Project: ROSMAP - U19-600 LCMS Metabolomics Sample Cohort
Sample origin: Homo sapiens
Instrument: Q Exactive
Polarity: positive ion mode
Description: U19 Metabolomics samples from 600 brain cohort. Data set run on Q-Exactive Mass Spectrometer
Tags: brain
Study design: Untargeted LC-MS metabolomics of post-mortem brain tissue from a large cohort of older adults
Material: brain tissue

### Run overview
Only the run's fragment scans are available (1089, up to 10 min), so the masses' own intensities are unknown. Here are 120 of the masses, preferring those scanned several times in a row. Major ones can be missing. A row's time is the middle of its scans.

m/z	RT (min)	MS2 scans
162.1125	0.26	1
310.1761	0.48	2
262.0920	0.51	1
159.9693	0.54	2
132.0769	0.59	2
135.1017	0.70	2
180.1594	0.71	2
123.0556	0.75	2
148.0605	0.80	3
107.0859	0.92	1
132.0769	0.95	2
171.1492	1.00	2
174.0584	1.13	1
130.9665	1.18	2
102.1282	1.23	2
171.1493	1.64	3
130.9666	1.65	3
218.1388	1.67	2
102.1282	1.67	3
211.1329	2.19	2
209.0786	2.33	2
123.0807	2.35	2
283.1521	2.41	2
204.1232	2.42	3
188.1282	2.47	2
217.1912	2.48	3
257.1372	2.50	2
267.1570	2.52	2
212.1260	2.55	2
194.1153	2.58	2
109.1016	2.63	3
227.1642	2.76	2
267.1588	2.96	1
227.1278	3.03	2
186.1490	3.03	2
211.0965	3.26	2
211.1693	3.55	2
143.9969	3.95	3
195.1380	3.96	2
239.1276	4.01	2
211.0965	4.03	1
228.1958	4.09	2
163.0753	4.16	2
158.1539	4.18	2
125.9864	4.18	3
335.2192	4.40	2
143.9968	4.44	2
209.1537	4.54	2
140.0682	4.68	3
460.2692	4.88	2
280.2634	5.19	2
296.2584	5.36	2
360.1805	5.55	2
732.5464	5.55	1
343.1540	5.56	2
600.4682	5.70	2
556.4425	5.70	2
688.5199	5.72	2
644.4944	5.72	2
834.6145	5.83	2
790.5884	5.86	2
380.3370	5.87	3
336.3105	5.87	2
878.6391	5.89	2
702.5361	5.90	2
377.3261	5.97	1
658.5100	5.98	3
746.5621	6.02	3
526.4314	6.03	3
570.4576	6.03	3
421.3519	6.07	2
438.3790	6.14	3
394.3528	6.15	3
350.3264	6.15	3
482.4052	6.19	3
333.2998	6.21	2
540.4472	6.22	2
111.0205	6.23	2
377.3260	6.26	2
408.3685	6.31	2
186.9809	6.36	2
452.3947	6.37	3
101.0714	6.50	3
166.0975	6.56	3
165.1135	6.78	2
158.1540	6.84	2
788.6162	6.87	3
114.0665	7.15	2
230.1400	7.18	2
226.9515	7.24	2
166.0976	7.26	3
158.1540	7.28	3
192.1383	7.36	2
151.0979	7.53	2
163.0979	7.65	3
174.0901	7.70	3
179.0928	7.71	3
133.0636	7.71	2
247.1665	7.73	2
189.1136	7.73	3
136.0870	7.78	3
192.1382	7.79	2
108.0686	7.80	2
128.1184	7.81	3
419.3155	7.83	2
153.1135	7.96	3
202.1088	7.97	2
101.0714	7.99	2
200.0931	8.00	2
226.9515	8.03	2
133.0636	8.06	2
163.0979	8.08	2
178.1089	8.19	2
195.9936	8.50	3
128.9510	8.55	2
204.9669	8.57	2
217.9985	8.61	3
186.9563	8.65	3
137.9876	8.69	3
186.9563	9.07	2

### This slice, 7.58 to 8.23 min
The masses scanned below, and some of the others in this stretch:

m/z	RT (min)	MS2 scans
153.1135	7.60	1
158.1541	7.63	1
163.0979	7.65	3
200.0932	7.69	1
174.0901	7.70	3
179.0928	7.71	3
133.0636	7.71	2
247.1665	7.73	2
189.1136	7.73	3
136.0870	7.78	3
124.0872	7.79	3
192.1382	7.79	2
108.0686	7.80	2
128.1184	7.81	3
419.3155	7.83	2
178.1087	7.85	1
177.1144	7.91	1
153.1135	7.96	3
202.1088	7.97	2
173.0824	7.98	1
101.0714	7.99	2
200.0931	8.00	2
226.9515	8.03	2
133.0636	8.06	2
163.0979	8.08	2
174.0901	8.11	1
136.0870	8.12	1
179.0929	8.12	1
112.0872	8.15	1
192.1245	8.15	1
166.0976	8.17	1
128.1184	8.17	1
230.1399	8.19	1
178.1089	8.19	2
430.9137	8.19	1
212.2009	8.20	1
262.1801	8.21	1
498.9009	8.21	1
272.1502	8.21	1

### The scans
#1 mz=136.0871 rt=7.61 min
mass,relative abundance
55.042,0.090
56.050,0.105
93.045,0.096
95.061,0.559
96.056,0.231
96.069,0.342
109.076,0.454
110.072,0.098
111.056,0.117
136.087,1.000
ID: Composition C7H10N3+; not identified further.
Annotated peaks: m/z 136.087 precursor | m/z 110.072 C5H8N3+ (loss of C2H2) | m/z 109.076 C6H9N2+ (loss of HCN) | m/z 96.056 C4H6N3+ (loss of C3H4) | m/z 95.061 C5H7N2+ (loss of C2H3N) | m/z 93.045 C5H5N2+ (loss of C2H5N) | m/z 56.050 C3H6N+ (loss of C4H4N2)

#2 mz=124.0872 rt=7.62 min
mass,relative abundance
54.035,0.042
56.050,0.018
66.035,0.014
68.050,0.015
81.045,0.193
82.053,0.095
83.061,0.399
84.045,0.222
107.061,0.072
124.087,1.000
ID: Composition C6H10N3+; not identified further.
Annotated peaks: m/z 124.087 precursor | m/z 107.061 C6H7N2+ (loss of NH3) | m/z 83.061 C4H7N2+ (loss of C2H3N) | m/z 81.045 C4H5N2+ (loss of C2H5N) | m/z 56.050 C3H6N+ (loss of C3H4N2) | m/z 54.035 C3H4N+ (loss of C3H6N2)

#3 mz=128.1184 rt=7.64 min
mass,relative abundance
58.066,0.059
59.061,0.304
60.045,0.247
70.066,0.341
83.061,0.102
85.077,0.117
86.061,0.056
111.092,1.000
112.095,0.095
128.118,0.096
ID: Composition C6H14N3+; not identified further.
Chance of each structure for C6H13N3 [M+H]+: 2-(2-methyl-4,5-dihydroimidazol-1-yl)ethanamine, CC1=NCCN1CCN, p=0.10 | none of these, p=0.90
Annotated peaks: m/z 128.118 precursor | m/z 111.092 C6H11N2+ (loss of NH3) | m/z 85.077 C4H9N2+ (loss of C2H5N) | m/z 83.061 C4H7N2+ (loss of C2H7N) | m/z 70.066 C4H8N+ (loss of C2H6N2) | m/z 59.061 C2H7N2+ (loss of C4H7N) | m/z 58.066 C3H8N+ (loss of C3H6N2)

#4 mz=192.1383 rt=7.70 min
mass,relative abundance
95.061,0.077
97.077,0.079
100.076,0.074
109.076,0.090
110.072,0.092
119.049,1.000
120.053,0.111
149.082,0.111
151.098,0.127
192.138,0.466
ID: Composition C12H18NO+; not identified further.
Annotated peaks: m/z 192.138 precursor | m/z 119.049 C8H7O+ (loss of C4H11N) | m/z 100.076 C5H10NO+ (loss of C7H8)

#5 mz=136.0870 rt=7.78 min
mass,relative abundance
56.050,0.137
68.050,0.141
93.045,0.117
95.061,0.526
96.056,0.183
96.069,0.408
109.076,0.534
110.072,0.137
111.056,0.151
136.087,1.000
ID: Composition C7H10N3+; not identified further.
Annotated peaks: m/z 136.087 precursor | m/z 110.072 C5H8N3+ (loss of C2H2) | m/z 109.076 C6H9N2+ (loss of HCN) | m/z 96.056 C4H6N3+ (loss of C3H4) | m/z 95.061 C5H7N2+ (loss of C2H3N) | m/z 93.045 C5H5N2+ (loss of C2H5N) | m/z 68.050 C4H6N+ (loss of C3H4N2) | m/z 56.050 C3H6N+ (loss of C4H4N2)

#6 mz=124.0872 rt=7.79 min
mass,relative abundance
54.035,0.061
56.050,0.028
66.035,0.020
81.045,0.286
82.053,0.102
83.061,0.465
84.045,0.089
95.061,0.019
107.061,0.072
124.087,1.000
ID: Composition C6H10N3+; not identified further.
Annotated peaks: m/z 124.087 precursor | m/z 107.061 C6H7N2+ (loss of NH3) | m/z 95.061 C5H7N2+ (loss of CH3N) | m/z 83.061 C4H7N2+ (loss of C2H3N) | m/z 81.045 C4H5N2+ (loss of C2H5N) | m/z 66.035 C4H4N+ (loss of C2H6N2) | m/z 56.050 C3H6N+ (loss of C3H4N2) | m/z 54.035 C3H4N+ (loss of C3H6N2)

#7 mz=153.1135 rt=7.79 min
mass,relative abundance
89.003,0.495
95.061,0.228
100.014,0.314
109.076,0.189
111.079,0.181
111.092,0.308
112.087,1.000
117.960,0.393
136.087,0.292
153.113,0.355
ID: Composition C7H13N4+; not identified further.
Annotated peaks: m/z 153.113 precursor | m/z 136.087 C7H10N3+ (loss of NH3) | m/z 112.087 C5H10N3+ (loss of C2H3N) | m/z 111.092 C6H11N2+ (loss of CH2N2) | m/z 109.076 C6H9N2+ (loss of CH4N2) | m/z 95.061 C5H7N2+ (loss of C2H6N2)

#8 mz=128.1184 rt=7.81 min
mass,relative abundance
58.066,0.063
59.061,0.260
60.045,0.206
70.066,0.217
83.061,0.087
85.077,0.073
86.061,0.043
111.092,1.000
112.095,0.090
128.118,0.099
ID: Composition C6H14N3+; not identified further.
Chance of each structure for C6H13N3 [M+H]+: 2-(2-methyl-4,5-dihydroimidazol-1-yl)ethanamine, CC1=NCCN1CCN, p=0.10 | none of these, p=0.90
Annotated peaks: m/z 128.118 precursor | m/z 111.092 C6H11N2+ (loss of NH3) | m/z 85.077 C4H9N2+ (loss of C2H5N) | m/z 83.061 C4H7N2+ (loss of C2H7N) | m/z 70.066 C4H8N+ (loss of C2H6N2) | m/z 59.061 C2H7N2+ (loss of C4H7N) | m/z 58.066 C3H8N+ (loss of C3H6N2)

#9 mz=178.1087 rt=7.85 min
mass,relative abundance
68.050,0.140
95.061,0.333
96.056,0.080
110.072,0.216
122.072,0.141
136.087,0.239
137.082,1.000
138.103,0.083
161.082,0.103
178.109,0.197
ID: Composition C8H12N5+; not identified further.
Annotated peaks: m/z 178.109 precursor | m/z 161.082 C8H9N4+ (loss of NH3) | m/z 138.103 C7H12N3+ (loss of CN2) | m/z 137.082 C6H9N4+ (loss of C2H3N) | m/z 136.087 C7H10N3+ (loss of CH2N2) | m/z 122.072 C6H8N3+ (loss of C2H4N2) | m/z 110.072 C5H8N3+ (loss of C3H4N2) | m/z 96.056 C4H6N3+ (loss of C4H6N2) | m/z 95.061 C5H7N2+ (loss of C3H5N3) | m/z 68.050 C4H6N+

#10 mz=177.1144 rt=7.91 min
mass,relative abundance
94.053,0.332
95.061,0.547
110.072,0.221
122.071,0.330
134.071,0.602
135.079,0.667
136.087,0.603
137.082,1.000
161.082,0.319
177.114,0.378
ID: Composition C9H13N4+; not identified further.
Annotated peaks: m/z 177.114 precursor | m/z 161.082 C8H9N4+ (loss of CH4) | m/z 137.082 C6H9N4+ (loss of C3H4) | m/z 136.087 C7H10N3+ (loss of C2H3N) | m/z 135.079 C7H9N3+• | m/z 134.071 C7H8N3+ (loss of C2H5N) | m/z 122.071 C6H8N3+ (loss of C3H5N) | m/z 110.072 C5H8N3+ (loss of C4H5N) | m/z 95.061 C5H7N2+ (loss of C4H6N2) | m/z 94.053 C5H6N2+•

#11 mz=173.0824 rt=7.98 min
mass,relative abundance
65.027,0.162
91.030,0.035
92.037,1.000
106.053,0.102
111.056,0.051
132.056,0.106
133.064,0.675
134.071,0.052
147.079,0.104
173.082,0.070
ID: Tentative composition C9H9N4+. May be an in-source fragment.
Annotated peaks: m/z 173.082 precursor | m/z 147.079 C8H9N3+• | m/z 134.071 C7H8N3+ (loss of C2HN) | m/z 133.064 C7H7N3+• | m/z 132.056 C7H6N3+ (loss of C2H3N) | m/z 106.053 C6H6N2+• | m/z 92.037 C5H4N2+• | m/z 65.027 C4H3N+•

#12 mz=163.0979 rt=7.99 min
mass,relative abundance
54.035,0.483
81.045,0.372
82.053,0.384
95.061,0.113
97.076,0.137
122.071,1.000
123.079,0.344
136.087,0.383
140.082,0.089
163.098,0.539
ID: Composition C8H11N4+; not identified further.
Annotated peaks: m/z 163.098 precursor | m/z 136.087 C7H10N3+ (loss of HCN) | m/z 123.079 C6H9N3+• | m/z 122.071 C6H8N3+ (loss of C2H3N) | m/z 97.076 C5H9N2+ (loss of C3H2N2) | m/z 95.061 C5H7N2+ (loss of C3H4N2) | m/z 81.045 C4H5N2+ (loss of C4H6N2) | m/z 54.035 C3H4N+

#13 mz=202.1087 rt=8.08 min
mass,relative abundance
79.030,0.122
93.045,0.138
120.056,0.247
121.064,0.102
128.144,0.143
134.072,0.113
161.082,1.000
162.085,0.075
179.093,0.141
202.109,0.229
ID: Composition C10H12N5+; not identified further.
Annotated peaks: m/z 202.109 precursor | m/z 161.082 C8H9N4+ (loss of C2H3N) | m/z 134.072 C7H8N3+ (loss of C3H4N2) | m/z 121.064 C6H7N3+• | m/z 120.056 C6H6N3+ (loss of C4H6N2) | m/z 93.045 C5H5N2+ | m/z 79.030 C4H3N2+

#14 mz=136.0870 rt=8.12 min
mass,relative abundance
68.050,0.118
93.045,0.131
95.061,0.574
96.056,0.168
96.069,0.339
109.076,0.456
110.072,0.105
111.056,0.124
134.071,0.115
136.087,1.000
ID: Composition C7H10N3+; not identified further.
Annotated peaks: m/z 136.087 precursor | m/z 110.072 C5H8N3+ (loss of C2H2) | m/z 109.076 C6H9N2+ (loss of HCN) | m/z 96.056 C4H6N3+ (loss of C3H4) | m/z 95.061 C5H7N2+ (loss of C2H3N) | m/z 93.045 C5H5N2+ (loss of C2H5N) | m/z 68.050 C4H6N+ (loss of C3H4N2)

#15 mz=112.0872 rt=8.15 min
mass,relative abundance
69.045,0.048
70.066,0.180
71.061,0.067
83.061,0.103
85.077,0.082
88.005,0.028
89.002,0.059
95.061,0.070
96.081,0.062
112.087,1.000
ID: Composition C5H10N3+; not identified further.
Annotated peaks: m/z 112.087 precursor | m/z 95.061 C5H7N2+ (loss of NH3) | m/z 85.077 C4H9N2+ (loss of HCN) | m/z 83.061 C4H7N2+ (loss of CH3N) | m/z 71.061 C3H7N2+ (loss of C2H3N) | m/z 70.066 C4H8N+ (loss of CH2N2) | m/z 69.045 C3H5N2+ (loss of C2H5N)

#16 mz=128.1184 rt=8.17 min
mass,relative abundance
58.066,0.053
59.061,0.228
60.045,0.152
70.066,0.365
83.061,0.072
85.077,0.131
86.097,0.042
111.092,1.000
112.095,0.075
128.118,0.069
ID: Composition C6H14N3+; not identified further.
Chance of each structure for C6H13N3 [M+H]+: 2-(2-methyl-4,5-dihydroimidazol-1-yl)ethanamine, CC1=NCCN1CCN, p=0.10 | none of these, p=0.90
Annotated peaks: m/z 128.118 precursor | m/z 111.092 C6H11N2+ (loss of NH3) | m/z 86.097 C5H12N+ (loss of CH2N2) | m/z 85.077 C4H9N2+ (loss of C2H5N) | m/z 83.061 C4H7N2+ (loss of C2H7N) | m/z 70.066 C4H8N+ (loss of C2H6N2) | m/z 59.061 C2H7N2+ (loss of C4H7N) | m/z 58.066 C3H8N+ (loss of C3H6N2)

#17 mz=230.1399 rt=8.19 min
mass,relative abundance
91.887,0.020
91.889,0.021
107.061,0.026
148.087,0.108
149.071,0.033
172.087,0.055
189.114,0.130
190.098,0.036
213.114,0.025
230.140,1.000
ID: Composition C12H16N5+; not identified further.
Annotated peaks: m/z 230.140 precursor | m/z 213.114 C12H13N4+ (loss of NH3) | m/z 189.114 C10H13N4+ (loss of C2H3N) | m/z 172.087 C10H10N3+ (loss of C2H6N2) | m/z 148.087 C8H10N3+ (loss of C4H6N2) | m/z 107.061 C6H7N2+

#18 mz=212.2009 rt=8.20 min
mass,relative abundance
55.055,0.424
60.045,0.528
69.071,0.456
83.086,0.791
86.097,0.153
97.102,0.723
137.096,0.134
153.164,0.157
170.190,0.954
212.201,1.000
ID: Composition C13H26NO+; not identified further.
Annotated peaks: m/z 212.201 precursor | m/z 170.190 C11H24N+ (loss of C2H2O) | m/z 153.164 C11H21+ (loss of C2H5NO) | m/z 97.102 C7H13+ | m/z 86.097 C5H12N+ | m/z 83.086 C6H11+ | m/z 69.071 C5H9+ | m/z 60.045 C2H6NO+ | m/z 55.055 C4H7+

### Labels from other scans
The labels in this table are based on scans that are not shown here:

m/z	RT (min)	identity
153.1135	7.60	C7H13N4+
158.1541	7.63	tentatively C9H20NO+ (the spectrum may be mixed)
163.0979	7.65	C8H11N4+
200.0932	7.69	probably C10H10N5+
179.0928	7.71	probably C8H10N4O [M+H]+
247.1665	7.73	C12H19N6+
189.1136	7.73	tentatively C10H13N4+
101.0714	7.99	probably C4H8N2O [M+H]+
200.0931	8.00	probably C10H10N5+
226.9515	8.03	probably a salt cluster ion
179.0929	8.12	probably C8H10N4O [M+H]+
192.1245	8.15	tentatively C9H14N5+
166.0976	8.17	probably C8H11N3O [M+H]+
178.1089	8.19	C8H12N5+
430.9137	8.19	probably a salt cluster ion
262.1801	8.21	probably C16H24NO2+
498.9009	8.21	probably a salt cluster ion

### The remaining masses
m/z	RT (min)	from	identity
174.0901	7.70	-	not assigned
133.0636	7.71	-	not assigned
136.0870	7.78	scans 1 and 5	C7H10N3+
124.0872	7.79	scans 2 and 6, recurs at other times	C6H10N3+ (perhaps background, or a peak's tail)
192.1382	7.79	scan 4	C12H18NO+
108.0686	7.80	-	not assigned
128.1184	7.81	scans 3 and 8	C6H14N3+
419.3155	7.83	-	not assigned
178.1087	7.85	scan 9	C8H12N5+
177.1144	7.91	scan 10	C9H13N4+
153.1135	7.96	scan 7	C7H13N4+
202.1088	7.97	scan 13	C10H12N5+
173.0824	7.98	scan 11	tentatively C9H9N4+
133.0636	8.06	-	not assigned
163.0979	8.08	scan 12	C8H11N4+
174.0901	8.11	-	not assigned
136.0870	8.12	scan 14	C7H10N3+
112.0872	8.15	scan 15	C5H10N3+
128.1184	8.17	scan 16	C6H14N3+
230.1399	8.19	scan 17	C12H16N5+
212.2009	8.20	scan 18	C13H26NO+
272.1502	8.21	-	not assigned